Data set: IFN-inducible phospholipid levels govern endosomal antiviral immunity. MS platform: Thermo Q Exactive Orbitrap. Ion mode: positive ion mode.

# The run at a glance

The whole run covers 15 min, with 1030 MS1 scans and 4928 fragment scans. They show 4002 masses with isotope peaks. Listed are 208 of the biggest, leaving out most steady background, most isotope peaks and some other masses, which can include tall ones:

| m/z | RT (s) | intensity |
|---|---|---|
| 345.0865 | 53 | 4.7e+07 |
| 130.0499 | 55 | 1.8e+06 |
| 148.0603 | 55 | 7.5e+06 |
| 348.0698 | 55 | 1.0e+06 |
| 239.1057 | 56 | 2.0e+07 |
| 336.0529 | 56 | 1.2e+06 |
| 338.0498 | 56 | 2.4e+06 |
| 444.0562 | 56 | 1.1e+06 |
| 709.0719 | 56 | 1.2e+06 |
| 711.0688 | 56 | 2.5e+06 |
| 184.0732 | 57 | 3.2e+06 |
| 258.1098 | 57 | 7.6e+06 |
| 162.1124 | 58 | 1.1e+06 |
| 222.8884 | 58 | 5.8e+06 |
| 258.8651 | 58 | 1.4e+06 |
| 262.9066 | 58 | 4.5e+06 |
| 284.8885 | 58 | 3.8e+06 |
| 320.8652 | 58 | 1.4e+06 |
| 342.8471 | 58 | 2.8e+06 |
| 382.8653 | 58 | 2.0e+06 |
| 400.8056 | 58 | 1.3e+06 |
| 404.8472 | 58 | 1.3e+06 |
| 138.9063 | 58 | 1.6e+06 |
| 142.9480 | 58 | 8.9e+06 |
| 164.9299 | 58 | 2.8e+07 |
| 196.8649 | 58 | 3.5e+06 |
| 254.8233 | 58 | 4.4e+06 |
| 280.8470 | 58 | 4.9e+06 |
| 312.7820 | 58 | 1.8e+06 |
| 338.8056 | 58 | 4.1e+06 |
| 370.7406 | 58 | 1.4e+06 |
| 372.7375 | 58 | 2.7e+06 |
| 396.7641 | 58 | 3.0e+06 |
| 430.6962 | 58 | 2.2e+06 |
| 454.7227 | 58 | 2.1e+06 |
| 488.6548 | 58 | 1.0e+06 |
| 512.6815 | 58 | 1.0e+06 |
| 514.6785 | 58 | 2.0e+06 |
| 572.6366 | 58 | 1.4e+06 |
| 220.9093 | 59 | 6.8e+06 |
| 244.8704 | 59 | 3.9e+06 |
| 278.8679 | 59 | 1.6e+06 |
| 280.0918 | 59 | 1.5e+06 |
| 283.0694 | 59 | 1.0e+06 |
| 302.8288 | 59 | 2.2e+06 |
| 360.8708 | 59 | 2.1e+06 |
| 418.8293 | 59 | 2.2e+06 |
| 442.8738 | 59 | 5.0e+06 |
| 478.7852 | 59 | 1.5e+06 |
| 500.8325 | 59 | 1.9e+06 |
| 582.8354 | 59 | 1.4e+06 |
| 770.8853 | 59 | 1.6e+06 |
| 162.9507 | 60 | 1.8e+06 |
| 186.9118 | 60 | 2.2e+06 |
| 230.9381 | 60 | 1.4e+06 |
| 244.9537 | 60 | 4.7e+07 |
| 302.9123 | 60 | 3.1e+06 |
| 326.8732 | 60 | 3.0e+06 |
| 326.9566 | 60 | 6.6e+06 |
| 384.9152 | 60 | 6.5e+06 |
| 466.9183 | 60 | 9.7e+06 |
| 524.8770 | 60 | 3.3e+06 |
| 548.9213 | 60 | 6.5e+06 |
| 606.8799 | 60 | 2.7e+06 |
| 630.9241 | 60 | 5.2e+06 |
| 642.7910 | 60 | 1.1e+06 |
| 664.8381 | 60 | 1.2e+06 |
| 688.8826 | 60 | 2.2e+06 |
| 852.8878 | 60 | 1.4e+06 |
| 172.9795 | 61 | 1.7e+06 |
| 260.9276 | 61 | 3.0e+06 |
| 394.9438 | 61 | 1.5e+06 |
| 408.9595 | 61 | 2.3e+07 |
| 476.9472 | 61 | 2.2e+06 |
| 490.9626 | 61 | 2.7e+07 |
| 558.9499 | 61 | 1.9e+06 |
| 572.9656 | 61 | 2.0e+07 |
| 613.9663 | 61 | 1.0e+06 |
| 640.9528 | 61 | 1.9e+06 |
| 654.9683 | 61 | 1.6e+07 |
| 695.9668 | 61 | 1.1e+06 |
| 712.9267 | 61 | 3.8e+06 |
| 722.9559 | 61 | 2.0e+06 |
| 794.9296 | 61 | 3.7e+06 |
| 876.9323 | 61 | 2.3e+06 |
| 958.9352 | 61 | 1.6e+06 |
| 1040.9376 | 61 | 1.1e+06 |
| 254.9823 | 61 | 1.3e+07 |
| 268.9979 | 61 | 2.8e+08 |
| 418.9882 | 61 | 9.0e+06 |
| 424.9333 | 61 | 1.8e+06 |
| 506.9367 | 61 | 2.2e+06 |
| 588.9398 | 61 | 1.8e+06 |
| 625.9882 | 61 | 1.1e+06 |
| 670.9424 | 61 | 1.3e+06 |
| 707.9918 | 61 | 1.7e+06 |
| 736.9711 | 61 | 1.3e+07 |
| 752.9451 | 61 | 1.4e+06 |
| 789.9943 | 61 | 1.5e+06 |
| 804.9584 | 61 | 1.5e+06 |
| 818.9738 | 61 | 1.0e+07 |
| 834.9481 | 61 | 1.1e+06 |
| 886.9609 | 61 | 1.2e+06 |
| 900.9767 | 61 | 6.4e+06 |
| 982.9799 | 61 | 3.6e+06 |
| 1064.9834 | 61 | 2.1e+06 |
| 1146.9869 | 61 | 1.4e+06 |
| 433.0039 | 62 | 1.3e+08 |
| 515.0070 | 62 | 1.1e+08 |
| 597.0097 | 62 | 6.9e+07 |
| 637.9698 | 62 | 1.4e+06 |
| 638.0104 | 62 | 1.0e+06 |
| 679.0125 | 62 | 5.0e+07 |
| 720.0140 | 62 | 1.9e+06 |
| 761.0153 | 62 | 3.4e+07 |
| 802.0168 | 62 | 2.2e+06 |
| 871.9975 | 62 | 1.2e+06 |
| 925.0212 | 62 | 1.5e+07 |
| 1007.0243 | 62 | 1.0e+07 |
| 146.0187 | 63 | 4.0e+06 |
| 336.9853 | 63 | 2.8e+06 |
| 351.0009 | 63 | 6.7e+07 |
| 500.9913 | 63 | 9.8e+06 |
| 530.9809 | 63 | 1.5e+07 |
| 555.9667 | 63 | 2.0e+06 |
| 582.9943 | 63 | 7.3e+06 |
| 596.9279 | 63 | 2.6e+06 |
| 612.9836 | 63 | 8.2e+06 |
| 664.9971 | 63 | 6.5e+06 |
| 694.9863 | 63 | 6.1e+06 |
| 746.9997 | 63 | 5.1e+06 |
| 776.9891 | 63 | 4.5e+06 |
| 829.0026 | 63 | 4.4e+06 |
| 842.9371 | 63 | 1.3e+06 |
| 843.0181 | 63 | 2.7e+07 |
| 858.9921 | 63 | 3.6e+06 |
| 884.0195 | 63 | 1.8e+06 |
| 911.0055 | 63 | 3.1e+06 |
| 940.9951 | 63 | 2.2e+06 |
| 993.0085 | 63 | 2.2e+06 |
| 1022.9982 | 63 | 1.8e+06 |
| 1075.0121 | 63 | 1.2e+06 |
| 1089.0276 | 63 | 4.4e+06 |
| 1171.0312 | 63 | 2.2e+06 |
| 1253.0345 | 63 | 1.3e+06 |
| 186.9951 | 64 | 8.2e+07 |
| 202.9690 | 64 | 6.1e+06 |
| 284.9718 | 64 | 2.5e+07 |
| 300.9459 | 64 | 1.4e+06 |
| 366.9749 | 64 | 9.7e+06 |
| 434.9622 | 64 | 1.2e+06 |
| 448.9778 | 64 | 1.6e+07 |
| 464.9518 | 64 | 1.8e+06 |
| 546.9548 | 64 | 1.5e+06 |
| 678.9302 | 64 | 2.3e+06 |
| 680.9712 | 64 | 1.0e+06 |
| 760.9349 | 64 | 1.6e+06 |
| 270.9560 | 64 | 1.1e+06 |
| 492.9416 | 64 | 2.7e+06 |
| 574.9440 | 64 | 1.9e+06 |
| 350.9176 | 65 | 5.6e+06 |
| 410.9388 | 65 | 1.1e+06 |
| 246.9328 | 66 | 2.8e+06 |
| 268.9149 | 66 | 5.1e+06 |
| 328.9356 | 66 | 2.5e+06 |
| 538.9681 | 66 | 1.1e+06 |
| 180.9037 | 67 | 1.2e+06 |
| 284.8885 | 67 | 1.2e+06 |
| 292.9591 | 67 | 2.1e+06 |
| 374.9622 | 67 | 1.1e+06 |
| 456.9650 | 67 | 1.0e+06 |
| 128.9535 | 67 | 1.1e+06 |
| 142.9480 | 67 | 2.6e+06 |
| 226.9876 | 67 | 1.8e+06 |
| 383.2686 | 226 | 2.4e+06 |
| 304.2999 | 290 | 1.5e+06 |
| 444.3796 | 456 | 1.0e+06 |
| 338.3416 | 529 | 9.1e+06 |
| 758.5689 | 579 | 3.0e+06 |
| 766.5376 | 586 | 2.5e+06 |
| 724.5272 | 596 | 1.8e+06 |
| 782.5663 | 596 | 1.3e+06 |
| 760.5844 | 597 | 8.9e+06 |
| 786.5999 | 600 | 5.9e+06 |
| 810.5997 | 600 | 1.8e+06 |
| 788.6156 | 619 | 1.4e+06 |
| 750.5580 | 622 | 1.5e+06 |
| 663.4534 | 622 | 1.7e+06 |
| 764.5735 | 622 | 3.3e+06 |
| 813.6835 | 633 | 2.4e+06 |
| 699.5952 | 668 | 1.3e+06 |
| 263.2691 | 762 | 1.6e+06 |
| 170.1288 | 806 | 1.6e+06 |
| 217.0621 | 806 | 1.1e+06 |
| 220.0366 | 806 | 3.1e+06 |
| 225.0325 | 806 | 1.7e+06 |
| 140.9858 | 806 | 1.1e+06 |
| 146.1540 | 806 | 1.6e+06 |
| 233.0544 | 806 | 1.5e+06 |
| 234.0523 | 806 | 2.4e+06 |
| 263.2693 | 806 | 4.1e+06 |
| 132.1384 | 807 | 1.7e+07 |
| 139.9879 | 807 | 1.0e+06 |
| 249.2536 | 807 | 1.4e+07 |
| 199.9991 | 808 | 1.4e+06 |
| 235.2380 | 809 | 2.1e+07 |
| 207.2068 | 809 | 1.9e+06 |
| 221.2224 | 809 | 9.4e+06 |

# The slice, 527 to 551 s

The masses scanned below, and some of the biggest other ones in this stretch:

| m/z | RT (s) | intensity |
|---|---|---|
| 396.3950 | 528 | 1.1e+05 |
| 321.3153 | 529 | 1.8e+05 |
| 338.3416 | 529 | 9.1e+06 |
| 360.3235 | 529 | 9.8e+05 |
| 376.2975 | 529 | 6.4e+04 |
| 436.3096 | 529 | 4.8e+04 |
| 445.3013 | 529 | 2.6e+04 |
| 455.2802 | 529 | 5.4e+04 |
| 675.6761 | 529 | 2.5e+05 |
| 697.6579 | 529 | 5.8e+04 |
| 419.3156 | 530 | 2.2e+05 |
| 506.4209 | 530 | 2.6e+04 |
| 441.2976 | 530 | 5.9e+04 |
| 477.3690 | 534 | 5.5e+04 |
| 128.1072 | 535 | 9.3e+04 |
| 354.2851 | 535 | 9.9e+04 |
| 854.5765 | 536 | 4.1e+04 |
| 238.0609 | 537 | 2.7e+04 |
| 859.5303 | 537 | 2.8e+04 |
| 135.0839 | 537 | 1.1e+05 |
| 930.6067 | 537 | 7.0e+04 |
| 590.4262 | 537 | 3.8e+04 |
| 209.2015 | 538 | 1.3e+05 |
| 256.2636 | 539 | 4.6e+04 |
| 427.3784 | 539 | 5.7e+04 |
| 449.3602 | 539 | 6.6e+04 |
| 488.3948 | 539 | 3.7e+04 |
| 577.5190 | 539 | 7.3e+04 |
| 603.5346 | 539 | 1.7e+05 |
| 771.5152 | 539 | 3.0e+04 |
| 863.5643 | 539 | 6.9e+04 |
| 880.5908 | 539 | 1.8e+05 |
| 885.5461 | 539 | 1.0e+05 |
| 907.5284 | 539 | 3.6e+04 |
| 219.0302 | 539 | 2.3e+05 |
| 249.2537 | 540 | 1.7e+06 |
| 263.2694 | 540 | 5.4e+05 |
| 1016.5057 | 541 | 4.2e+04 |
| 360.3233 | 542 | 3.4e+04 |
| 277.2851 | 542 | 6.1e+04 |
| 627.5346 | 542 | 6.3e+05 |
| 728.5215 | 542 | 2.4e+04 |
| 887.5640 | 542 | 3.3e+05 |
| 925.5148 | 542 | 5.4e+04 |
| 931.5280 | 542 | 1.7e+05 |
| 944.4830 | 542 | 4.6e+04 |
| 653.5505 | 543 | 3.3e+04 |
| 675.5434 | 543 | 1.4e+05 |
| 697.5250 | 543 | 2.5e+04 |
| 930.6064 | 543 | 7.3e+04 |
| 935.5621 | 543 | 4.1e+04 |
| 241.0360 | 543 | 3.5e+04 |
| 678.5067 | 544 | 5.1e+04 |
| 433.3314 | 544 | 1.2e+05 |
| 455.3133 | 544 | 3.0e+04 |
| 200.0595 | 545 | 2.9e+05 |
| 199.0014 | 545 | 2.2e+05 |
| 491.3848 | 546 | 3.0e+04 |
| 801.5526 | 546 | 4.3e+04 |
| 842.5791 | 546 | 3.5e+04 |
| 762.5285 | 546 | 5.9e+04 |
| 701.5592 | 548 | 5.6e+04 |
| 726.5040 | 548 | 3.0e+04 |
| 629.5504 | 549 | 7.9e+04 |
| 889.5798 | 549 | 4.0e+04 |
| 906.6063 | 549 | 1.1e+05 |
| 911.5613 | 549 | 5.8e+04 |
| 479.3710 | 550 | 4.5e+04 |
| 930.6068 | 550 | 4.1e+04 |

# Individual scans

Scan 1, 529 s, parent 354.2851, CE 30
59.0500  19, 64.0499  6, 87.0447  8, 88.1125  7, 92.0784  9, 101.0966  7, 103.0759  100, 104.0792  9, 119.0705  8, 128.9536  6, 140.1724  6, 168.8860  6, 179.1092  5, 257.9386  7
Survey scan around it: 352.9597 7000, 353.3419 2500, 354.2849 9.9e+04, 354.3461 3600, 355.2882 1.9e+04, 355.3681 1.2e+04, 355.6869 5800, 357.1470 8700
Likely formula C17H36O6 ([M+NH4]+, ion C17H40NO6+).
Fragment ions:
- 59.0500 C3H7O+
- 87.0447 C4H7O2+
- 101.0966 C6H13O+
- 103.0759 C5H11O2+
- 119.0705 C5H11O3+
Ranked candidates for C17H36O6 [M+NH4]+:
- CCCCOCCOCCOCOCCOCCOCCCC (0.39)
- other (0.61)

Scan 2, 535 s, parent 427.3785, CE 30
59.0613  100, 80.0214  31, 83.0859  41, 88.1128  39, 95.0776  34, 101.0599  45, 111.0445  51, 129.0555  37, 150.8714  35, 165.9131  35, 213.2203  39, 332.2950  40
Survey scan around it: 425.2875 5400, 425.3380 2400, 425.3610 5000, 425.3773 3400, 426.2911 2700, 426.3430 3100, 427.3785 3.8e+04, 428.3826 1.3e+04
Tentative composition C26H51O4+. This scan alone may not settle the call. Some main peaks are unassigned, so the spectrum may be mixed.

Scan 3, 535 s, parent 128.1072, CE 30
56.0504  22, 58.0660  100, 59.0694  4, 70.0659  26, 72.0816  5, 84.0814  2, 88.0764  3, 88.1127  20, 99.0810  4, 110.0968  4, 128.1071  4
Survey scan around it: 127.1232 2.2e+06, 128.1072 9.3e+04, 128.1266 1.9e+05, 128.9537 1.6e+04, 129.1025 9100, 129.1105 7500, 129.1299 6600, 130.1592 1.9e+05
Likely formula C7H13NO ([M+H]+, ion C7H14NO+). The spectrum may be mixed.
Fragment ions:
- 56.0504 C3H6N+ (loss of C4H8O)
- 58.0660 C3H8N+ (loss of C4H6O)
- 70.0659 C4H8N+ (loss of C3H6O)
- 72.0816 C4H10N+ (loss of C3H4O)
- 128.1071 precursor

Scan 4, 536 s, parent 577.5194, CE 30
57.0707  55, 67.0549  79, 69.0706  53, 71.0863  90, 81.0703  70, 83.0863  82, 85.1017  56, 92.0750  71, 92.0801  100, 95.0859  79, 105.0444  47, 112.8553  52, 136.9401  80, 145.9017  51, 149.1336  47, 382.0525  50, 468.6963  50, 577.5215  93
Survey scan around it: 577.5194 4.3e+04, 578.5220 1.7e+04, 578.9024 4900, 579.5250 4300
Tentative composition C37H69O4+.

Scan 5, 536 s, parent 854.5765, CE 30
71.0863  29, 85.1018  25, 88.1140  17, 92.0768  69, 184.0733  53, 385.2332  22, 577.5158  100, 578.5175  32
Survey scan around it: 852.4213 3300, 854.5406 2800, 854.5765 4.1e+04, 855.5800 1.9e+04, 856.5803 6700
Tentative composition C43H85NO13P+.

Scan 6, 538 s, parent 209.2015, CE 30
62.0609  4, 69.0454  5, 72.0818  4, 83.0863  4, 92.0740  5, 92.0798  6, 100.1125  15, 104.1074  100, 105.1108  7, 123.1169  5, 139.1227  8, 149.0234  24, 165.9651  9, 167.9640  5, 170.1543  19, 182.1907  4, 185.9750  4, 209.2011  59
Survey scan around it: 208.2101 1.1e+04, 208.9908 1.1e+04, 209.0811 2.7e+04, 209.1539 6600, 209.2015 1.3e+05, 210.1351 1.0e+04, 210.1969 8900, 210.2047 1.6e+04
Tentative composition C13H25N2+. This spectrum alone may not be enough to confirm it. Some main peaks are unassigned, so the spectrum may be mixed.

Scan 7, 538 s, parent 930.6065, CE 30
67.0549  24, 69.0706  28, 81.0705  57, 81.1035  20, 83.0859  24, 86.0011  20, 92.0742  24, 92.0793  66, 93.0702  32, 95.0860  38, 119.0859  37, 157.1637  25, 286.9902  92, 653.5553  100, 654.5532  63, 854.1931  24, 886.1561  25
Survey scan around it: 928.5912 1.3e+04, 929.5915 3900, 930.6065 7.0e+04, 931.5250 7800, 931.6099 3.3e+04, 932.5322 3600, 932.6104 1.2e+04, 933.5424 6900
Tentative composition C49H89NO13P+.
Fragment ions:
- 67.0549 C5H7+
- 69.0706 C5H9+
- 81.0705 C6H9+
- 83.0859 C6H11+
- 93.0702 C7H9+
- 95.0860 C7H11+
- 119.0859 C9H11+

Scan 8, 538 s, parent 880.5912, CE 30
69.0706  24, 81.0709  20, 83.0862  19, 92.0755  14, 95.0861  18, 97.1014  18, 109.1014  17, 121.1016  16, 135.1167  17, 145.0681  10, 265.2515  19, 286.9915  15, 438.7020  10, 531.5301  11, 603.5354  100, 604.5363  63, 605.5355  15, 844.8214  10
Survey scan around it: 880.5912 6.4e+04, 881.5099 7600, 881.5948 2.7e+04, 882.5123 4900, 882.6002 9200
phosphatidylinositol; PI 36:2; C45H83O13P; [M+NH4]+.
Fragment ions:
- 69.0706 C5H9+
- 81.0709 C6H9+
- 83.0862 C6H11+
- 95.0861 C7H11+
- 97.1014 C7H13+
- 109.1014 C8H13+
- 121.1016 C9H13+
- 135.1167 C10H15+
- 603.5354 C39H71O4+
- 605.5355 C35H73O7+

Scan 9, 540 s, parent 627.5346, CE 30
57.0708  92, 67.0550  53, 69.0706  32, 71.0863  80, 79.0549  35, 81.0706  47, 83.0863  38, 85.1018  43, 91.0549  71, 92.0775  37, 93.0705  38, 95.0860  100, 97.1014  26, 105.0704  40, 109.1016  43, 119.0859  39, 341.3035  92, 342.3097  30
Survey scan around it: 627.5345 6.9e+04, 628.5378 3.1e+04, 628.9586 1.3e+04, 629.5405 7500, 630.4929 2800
Tentative composition C41H71O4+.
Fragment ions:
- 57.0708 C4H9+
- 67.0550 C5H7+
- 69.0706 C5H9+
- 71.0863 C5H11+
- 79.0549 C6H7+
- 81.0706 C6H9+
- 83.0863 C6H11+
- 85.1018 C6H13+
- 91.0549 C7H7+
- 93.0705 C7H9+
- 95.0860 C7H11+
- 97.1014 C7H13+
- 105.0704 C8H9+
- 109.1016 C8H13+
- 119.0859 C9H11+

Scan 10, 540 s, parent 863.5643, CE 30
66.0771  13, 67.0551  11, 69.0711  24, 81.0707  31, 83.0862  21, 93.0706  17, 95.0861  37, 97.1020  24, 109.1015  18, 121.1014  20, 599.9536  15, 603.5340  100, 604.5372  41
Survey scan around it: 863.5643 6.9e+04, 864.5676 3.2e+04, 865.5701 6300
Appears at about the same time as scan 8, and the two masses fit one molecule, C45H83O13P, as [M+NH4]+ there and [M+H]+ here. The ion is then C45H84O13P+.
Fragment ions:
- 67.0551 C5H7+
- 69.0711 C5H9+
- 81.0707 C6H9+
- 83.0862 C6H11+
- 93.0706 C7H9+
- 95.0861 C7H11+
- 97.1020 C7H13+
- 109.1015 C8H13+
- 121.1014 C9H13+

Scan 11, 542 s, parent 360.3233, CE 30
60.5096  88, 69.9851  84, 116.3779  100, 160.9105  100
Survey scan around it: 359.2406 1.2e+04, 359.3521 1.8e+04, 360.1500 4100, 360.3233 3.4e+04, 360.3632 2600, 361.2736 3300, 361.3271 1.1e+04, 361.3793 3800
Composition C22H43NNaO+; not identified further. This ion alone may not settle the call. Some main peaks are unassigned, so the spectrum may be mixed.

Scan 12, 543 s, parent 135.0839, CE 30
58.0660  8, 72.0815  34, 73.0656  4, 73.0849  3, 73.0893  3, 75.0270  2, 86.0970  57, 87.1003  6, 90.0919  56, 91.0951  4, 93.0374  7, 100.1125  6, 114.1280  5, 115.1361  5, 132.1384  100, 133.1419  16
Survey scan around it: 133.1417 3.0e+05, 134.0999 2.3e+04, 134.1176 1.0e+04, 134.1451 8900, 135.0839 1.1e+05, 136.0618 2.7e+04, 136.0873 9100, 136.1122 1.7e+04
Fragments with one fitting formula: 72.0815 C4H10N+. No formula scored well. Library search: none.

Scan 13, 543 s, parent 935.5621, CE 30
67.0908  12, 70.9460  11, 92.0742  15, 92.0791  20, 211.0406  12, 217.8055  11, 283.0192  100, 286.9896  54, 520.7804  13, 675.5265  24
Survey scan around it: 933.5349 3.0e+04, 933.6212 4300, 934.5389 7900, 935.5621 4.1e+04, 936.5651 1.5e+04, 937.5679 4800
Likely formula C49H85O13P ([M+Na]+, ion C49H85NaO13P+).

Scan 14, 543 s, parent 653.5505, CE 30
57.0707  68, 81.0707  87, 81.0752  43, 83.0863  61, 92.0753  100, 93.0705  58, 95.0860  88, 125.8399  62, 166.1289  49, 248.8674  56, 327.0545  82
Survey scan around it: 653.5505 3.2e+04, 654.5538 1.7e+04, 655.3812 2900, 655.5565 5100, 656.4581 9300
Tentative composition C43H73O4+. This scan alone may not settle the call. Some main peaks are unassigned, so the spectrum may be mixed.

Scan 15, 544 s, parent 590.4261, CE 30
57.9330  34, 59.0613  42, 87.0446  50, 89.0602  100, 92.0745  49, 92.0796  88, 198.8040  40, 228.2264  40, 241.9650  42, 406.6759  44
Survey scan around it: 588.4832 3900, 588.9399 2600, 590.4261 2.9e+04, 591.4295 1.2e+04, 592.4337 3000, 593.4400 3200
Tentative composition C31H60NO9+. This scan alone may not settle the call. Some main peaks are unassigned, so the spectrum may be mixed.

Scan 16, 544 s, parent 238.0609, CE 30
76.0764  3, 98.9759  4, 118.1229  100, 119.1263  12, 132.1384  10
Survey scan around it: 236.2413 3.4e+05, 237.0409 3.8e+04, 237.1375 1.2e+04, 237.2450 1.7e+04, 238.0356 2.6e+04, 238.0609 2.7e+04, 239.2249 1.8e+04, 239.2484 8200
No formula scored well. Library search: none. The spectrum may be mixed.

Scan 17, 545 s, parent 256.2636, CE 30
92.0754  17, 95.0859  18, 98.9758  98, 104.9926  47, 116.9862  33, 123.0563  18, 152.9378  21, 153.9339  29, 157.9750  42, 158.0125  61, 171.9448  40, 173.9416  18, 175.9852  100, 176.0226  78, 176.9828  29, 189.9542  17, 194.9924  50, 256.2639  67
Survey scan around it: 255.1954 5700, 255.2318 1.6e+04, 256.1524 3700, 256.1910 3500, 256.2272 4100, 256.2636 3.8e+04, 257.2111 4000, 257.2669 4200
No formula scored well. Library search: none.

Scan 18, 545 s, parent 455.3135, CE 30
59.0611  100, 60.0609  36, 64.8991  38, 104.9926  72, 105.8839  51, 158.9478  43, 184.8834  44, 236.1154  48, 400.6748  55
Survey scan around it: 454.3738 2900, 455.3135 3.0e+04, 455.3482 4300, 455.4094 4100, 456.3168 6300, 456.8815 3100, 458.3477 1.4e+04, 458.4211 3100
Composition C27H44NaO4+; not identified further. This ion alone may not settle the call. Some main peaks are unassigned, so the spectrum may be mixed.

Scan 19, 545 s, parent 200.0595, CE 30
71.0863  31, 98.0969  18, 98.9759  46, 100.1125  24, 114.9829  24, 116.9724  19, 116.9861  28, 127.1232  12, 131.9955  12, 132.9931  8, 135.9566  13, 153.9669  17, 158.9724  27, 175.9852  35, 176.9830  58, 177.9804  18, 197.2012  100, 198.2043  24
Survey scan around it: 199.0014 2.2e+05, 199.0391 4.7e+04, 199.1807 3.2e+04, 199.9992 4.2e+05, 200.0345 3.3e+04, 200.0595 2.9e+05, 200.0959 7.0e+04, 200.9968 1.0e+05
Fragments with one fitting formula: 71.0863 C5H11+. No formula scored well. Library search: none. The spectrum may be mixed.

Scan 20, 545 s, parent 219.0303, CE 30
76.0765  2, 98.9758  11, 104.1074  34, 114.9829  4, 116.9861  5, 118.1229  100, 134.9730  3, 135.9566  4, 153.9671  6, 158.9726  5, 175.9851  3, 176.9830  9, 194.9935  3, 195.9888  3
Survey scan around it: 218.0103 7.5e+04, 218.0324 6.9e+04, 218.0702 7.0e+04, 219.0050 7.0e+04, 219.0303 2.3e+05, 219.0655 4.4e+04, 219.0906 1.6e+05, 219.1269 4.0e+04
No formula scored well. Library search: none. The spectrum may be mixed.

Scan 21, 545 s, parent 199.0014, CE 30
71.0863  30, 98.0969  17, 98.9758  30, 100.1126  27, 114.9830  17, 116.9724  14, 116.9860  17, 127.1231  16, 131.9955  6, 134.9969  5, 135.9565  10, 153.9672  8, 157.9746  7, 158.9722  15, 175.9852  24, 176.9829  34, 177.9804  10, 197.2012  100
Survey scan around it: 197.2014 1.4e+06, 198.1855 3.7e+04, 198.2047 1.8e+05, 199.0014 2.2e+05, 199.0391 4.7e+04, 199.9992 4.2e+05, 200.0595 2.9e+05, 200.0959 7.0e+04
No formula scored well. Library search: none. The spectrum may be mixed.

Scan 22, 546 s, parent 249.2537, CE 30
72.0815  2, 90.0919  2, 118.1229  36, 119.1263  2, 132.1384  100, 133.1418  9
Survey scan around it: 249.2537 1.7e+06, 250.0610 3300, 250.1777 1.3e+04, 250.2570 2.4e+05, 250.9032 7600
Fragments with one fitting formula: 132.1384 C7H18NO+, 118.1229 C6H16NO+. No formula scored well. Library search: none.

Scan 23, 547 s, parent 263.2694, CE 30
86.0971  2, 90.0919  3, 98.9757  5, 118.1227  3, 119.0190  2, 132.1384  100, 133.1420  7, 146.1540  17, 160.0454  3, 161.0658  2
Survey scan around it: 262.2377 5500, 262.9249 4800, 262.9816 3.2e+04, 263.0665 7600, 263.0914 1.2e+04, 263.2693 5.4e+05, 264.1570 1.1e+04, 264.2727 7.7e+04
Likely formula C7H17NO ([2M+H]+, ion C14H35N2O2+). This ion alone may not settle the call.
Fragment ions:
- 132.1384 C7H18NO+ (loss of C7H17NO)
- 146.1540 C8H20NO+ (loss of C6H15NO)

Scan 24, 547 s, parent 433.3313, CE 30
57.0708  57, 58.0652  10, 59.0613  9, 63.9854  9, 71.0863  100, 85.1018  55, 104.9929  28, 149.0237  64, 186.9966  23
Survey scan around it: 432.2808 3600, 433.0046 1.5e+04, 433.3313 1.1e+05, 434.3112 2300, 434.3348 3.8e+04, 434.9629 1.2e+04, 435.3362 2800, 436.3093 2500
Likely formula C27H44O4 ([M+H]+, ion C27H45O4+).
Fragment ions:
- 57.0708 C4H9+
- 71.0863 C5H11+
- 85.1018 C6H13+
- 149.0237 C8H5O3+
Ranked candidates for C27H44O4 [M+H]+:
- CC(C)CCCCCCCOC(=O)c1ccccc1C(=O)OCCCCCCC(C)C (0.14)
- 2-O-decyl 1-O-nonyl benzene-1,2-dicarboxylate, CCCCCCCCCCOC(=O)c1ccccc1C(=O)OCCCCCCCCC (0.09)
- other (0.77)

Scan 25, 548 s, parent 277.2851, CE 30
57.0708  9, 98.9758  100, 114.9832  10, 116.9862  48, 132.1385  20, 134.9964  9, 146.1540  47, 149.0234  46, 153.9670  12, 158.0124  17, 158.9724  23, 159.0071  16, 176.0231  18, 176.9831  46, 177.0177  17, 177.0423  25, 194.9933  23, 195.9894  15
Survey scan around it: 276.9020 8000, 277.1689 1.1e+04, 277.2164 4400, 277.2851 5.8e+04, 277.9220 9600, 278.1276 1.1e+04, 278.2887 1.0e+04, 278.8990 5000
Fragments with one fitting formula: 146.1540 C8H20NO+, 132.1385 C7H18NO+. No formula scored well. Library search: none.

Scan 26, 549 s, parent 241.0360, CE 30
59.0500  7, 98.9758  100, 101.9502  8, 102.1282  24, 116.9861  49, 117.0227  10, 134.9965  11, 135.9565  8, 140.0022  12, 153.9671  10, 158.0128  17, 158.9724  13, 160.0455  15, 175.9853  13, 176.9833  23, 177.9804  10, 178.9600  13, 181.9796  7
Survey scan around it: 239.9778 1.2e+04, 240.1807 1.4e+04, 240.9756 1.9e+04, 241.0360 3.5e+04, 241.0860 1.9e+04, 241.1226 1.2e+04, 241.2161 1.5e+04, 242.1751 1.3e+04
No formula scored well. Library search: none. The spectrum may be mixed.

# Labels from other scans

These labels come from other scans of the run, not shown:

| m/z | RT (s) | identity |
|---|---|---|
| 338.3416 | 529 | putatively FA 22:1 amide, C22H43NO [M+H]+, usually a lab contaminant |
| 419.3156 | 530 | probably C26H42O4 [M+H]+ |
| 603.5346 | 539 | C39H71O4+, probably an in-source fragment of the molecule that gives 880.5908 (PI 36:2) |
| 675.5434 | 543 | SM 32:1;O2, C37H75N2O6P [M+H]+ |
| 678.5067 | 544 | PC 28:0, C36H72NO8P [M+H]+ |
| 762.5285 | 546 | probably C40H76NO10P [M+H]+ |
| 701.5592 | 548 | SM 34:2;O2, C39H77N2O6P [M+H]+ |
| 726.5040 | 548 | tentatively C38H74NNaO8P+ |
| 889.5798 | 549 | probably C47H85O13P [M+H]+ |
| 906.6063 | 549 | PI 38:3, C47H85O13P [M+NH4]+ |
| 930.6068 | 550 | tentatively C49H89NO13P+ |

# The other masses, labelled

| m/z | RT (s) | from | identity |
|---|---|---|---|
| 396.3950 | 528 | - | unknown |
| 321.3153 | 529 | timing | probably [M+H-NH3]+ of the molecule that gives 338.3416 (putatively FA 22:1 amide), usually a lab contaminant |
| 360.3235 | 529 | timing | probably [M+Na]+ of the molecule that gives 338.3416 (putatively FA 22:1 amide), usually a lab contaminant |
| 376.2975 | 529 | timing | probably [M+K]+ of the molecule that gives 338.3416 (putatively FA 22:1 amide), usually a lab contaminant |
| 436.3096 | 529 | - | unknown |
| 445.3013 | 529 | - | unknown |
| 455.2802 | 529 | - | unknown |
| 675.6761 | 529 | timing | probably [2M+H]+ of the molecule that gives 338.3416 (putatively FA 22:1 amide), usually a lab contaminant |
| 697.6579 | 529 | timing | probably [2M+Na]+ of the molecule that gives 338.3416 (putatively FA 22:1 amide), usually a lab contaminant |
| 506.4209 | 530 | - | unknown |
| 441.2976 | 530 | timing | probably [M+Na]+ of the molecule that gives 419.3156 (C26H42O4) |
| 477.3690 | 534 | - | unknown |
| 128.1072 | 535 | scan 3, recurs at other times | probably C7H13NO [M+H]+ (the spectrum may be mixed) (perhaps background, or a peak's tail) |
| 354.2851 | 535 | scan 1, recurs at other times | probably C17H36O6 [M+NH4]+ (perhaps background, or a peak's tail) |
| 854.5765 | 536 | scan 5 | tentatively C43H85NO13P+ |
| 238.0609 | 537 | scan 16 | unknown |
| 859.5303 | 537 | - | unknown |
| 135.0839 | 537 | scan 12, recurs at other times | unknown (perhaps background, or a peak's tail) |
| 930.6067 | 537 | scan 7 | tentatively C49H89NO13P+ |
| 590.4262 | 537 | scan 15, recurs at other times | tentatively C31H60NO9+ (the spectrum may be mixed) (perhaps background, or a peak's tail) |
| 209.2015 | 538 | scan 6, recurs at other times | tentatively C13H25N2+ (the spectrum may be mixed) (perhaps background, or a peak's tail) |
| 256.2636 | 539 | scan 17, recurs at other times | unknown (perhaps background, or a peak's tail) |
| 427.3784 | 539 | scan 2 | tentatively C26H51O4+ (the spectrum may be mixed) |
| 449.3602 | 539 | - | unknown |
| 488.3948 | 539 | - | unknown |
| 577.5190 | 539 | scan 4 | tentatively C37H69O4+ |
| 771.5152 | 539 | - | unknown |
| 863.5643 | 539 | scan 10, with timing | probably [M+H]+ of the molecule that gives 880.5908 (PI 36:2) |
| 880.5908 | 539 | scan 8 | PI 36:2, C45H83O13P [M+NH4]+ |
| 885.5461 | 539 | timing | probably [M+Na]+ of the molecule that gives 880.5908 (PI 36:2) |
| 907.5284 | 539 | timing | probably [M+2Na-H]+ of the molecule that gives 880.5908 (PI 36:2) |
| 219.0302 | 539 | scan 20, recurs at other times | unknown (perhaps background, or a peak's tail) |
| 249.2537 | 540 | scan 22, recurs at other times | unknown (perhaps background, or a peak's tail) |
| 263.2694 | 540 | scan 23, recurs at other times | probably C7H17NO [2M+H]+ (perhaps background, or a peak's tail) |
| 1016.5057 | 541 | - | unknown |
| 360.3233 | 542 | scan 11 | probably C22H43NNaO+ (the spectrum may be mixed) |
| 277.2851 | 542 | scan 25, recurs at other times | unknown (perhaps background, or a peak's tail) |
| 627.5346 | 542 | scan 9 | tentatively C41H71O4+ |
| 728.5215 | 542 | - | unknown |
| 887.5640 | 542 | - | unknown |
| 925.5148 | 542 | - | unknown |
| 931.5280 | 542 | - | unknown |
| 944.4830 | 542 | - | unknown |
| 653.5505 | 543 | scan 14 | tentatively C43H73O4+ (the spectrum may be mixed) |
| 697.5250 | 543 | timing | probably [M+Na]+ of the molecule that gives 675.5434 (SM 32:1;O2) |
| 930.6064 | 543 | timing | probably [M+NH4]+ of the molecule that gives 935.5621 (C49H85O13P) |
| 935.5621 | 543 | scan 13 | probably C49H85O13P [M+Na]+ |
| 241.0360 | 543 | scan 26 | unknown |
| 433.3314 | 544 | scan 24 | probably C27H44O4 [M+H]+ |
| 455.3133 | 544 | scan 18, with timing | probably [M+Na]+ of the molecule that gives 433.3314 (C27H44O4) |
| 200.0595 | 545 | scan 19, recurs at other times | unknown (perhaps background, or a peak's tail) |
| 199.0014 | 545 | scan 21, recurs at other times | unknown (perhaps background, or a peak's tail) |
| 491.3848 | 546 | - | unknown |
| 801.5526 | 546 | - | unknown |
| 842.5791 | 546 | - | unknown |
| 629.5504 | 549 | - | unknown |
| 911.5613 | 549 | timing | probably [M+Na]+ of the molecule that gives 906.6063 (PI 38:3) |
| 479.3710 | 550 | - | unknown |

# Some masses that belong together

- At 529 s, 6 masses probably come from one molecule, putatively FA 22:1 amide (C22H43NO), usually a lab contaminant: 338.3416 [M+H]+, 360.3235 [M+Na]+, 376.2975 [M+K]+, 675.6761 [2M+H]+, 697.6579 [2M+Na]+ and 321.3153 [M+H-NH3]+.
- At 530 s, 2 masses probably come from one molecule, C26H42O4: 419.3156 [M+H]+ and 441.2976 [M+Na]+.
- At 539 s, 5 masses probably come from one molecule, PI 36:2 (C45H83O13P): 880.5908 [M+NH4]+, 863.5643 [M+H]+, 885.5461 [M+Na]+, 907.5284 [M+2Na-H]+ and 603.5346 fragment.
- At 543 s, 2 masses probably come from one molecule, SM 32:1;O2 (C37H75N2O6P): 675.5434 [M+H]+ and 697.5250 [M+Na]+.
- At 543 s, 2 masses probably come from one molecule, C49H85O13P: 935.5621 [M+Na]+ and 930.6064 [M+NH4]+.
- At 544 s, 2 masses probably come from one molecule, C27H44O4: 433.3314 [M+H]+ and 455.3133 [M+Na]+.
- At 549 s, 2 masses probably come from one molecule, PI 38:3 (C47H85O13P): 906.6063 [M+NH4]+ and 911.5613 [M+Na]+.